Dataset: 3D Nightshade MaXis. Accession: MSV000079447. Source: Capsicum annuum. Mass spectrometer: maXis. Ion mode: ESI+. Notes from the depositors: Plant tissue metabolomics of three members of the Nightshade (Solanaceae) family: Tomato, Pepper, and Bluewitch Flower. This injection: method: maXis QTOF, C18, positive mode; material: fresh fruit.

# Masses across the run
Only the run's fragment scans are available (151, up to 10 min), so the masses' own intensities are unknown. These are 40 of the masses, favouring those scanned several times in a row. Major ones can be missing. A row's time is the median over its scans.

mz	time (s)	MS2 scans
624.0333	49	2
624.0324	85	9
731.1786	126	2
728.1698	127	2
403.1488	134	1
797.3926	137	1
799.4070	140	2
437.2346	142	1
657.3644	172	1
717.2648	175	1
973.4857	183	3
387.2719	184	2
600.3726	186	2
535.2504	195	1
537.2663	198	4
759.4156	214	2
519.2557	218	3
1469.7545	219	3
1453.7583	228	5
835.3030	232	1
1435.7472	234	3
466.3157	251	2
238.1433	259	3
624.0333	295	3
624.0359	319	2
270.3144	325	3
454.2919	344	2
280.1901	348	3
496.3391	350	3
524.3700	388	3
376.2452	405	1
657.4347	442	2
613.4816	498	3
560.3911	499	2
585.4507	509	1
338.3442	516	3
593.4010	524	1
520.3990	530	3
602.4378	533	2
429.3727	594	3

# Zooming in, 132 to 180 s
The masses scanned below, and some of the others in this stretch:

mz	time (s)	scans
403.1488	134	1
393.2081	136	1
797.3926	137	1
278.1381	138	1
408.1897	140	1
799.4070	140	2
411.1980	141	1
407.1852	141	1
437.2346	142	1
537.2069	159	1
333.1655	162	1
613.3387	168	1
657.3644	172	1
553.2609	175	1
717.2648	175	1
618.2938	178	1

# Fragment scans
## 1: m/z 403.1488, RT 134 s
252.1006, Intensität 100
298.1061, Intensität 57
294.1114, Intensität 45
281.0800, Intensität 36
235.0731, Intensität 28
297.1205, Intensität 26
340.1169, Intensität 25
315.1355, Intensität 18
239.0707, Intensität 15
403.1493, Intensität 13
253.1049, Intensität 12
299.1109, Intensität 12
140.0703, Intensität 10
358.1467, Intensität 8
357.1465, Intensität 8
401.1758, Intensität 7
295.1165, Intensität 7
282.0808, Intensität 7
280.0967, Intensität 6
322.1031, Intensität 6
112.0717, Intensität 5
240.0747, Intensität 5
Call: Best ion formula, uncertain: C20H23N2O7+. Estimated probability 0.69.
Structure candidates for C20H22N2O7 [M+H]+, most likely first: CC(=O)NC(Cc1ccc(O)c(-c2cc(CC(N)C(=O)O)ccc2O)c1)C(=O)O (in silico): 12%; not listed: 88%
Fragment ions: 140.0703 C7H10NO2+; 235.0731 C11H11N2O4+; 239.0707 C15H11O3+; 252.1006 C16H14NO2+; 280.0967 C17H14NO3+; 281.0800 C17H13O4+; 294.1114 C18H16NO3+; 298.1061 C17H16NO4+; 315.1355 C17H19N2O4+ (C3H4O3 lost); 340.1169 C19H18NO5+ (CH5NO2 lost); 357.1465 C19H21N2O5+ (CH2O2 lost); 403.1493 C20H23N2O7+ (precursor)

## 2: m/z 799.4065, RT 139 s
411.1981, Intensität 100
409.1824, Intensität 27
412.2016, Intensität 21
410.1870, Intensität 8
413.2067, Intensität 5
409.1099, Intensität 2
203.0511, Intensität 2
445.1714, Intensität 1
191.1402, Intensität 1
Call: Best ion formula, uncertain: C38H64NaO16+. Estimated probability 0.73.

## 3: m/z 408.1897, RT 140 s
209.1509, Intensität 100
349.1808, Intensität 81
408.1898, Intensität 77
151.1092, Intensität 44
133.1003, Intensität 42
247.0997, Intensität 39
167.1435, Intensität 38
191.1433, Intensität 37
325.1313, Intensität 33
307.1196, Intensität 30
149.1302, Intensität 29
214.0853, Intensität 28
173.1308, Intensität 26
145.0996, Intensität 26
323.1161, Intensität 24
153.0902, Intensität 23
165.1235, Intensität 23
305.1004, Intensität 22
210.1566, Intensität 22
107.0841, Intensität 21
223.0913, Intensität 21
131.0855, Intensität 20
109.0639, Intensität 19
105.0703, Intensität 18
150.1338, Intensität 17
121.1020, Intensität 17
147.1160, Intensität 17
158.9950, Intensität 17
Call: Small ions: 131.0855 C10H11+, 121.1020 C9H13+, 105.0703 C8H9+.

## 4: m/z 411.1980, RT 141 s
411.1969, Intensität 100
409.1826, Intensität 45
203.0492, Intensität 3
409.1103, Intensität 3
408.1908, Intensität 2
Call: Best ion formula, uncertain: C19H32NaO8+. This scan alone may not settle the call.

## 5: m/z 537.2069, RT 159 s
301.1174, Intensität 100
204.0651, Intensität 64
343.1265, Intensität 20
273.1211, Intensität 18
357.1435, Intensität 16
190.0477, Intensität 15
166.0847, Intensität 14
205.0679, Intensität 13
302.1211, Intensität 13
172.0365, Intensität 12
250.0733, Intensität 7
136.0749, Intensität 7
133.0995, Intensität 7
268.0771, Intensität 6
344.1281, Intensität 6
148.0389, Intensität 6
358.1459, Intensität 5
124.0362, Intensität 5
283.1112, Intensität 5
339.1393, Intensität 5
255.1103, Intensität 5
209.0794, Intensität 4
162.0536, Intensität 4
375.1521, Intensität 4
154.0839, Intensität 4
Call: Best ion formula, uncertain: C25H33N2O11+. Estimated probability 0.70.
Fragment ions: 136.0749 C8H10NO+; 148.0389 C8H6NO2+; 162.0536 C9H8NO2+; 204.0651 C11H10NO3+; 209.0794 C11H13O4+; 268.0771 C19H10NO+; 301.1174 C16H17N2O4+; 357.1435 C19H21N2O5+

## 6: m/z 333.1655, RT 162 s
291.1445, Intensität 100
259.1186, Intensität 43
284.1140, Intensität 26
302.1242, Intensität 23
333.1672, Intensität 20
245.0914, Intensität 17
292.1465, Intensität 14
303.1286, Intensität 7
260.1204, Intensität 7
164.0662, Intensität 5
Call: C15H21N6O3+; most likely C15H20N6O3 as [M+H]+. No structure assigned. Estimated probability 0.70.
Fragment ions: 245.0914 C13H13N2O3+ (C2H8N4 lost); 259.1186 C13H15N4O2+ (C2H6N2O lost); 284.1140 C14H14N5O2+; 291.1445 C14H19N4O3+ (CH2N2 lost); 302.1242 C14H16N5O3+ (CH5N lost); 333.1672 C15H21N6O3+ (precursor)

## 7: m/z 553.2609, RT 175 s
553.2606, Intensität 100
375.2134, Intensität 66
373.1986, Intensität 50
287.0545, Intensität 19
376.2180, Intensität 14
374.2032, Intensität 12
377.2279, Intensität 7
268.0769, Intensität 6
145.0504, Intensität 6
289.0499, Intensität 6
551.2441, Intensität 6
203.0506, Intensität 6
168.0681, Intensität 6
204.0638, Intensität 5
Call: Best ion formula, uncertain: C26H42NaO11+. Estimated probability 0.72.
Fragment ions: 145.0504 C6H9O4+; 373.1986 C20H30NaO5+; 377.2279 C20H34NaO5+; 553.2606 C26H42NaO11+ (precursor)

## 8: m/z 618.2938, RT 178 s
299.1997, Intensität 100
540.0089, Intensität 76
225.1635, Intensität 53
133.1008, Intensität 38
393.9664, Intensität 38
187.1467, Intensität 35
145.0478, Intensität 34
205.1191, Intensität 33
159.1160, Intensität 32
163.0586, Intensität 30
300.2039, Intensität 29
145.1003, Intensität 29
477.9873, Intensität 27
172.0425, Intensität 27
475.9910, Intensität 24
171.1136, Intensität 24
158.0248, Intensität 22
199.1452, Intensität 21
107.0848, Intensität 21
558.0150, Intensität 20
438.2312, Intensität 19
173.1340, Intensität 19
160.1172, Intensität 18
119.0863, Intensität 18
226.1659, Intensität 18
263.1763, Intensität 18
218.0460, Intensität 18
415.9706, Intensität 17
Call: Best ion formula, uncertain: C29H48NO11S+. This scan alone may not settle the call.

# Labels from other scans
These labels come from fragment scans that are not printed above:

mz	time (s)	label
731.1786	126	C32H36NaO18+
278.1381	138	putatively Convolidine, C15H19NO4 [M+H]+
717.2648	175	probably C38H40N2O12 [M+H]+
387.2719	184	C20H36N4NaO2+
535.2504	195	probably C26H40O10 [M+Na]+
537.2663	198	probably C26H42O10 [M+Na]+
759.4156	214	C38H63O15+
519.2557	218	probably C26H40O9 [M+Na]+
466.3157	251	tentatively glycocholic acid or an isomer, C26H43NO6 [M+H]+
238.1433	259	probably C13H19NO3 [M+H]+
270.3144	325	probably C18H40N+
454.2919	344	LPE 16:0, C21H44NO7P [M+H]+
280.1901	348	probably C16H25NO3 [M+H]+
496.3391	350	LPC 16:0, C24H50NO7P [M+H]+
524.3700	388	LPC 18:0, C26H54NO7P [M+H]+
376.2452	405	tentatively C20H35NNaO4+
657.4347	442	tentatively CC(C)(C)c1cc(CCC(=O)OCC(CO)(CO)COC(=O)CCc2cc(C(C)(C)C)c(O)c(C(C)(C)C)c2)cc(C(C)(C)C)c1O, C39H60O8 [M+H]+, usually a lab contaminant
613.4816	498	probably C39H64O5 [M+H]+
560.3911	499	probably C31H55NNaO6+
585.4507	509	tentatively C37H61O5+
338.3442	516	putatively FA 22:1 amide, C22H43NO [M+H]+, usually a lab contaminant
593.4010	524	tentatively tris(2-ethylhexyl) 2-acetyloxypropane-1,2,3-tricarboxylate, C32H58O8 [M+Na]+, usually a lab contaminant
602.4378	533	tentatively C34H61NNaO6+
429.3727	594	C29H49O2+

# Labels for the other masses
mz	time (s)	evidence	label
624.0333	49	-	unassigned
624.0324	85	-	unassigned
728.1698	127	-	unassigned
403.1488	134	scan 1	tentatively C20H23N2O7+
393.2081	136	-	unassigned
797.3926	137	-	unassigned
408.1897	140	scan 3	unassigned
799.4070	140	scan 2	tentatively C38H64NaO16+
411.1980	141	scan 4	tentatively C19H32NaO8+
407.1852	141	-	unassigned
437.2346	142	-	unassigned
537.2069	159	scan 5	tentatively C25H33N2O11+
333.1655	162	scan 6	probably C15H20N6O3 [M+H]+
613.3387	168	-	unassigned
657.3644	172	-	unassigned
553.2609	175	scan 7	tentatively C26H42NaO11+
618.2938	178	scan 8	tentatively C29H48NO11S+
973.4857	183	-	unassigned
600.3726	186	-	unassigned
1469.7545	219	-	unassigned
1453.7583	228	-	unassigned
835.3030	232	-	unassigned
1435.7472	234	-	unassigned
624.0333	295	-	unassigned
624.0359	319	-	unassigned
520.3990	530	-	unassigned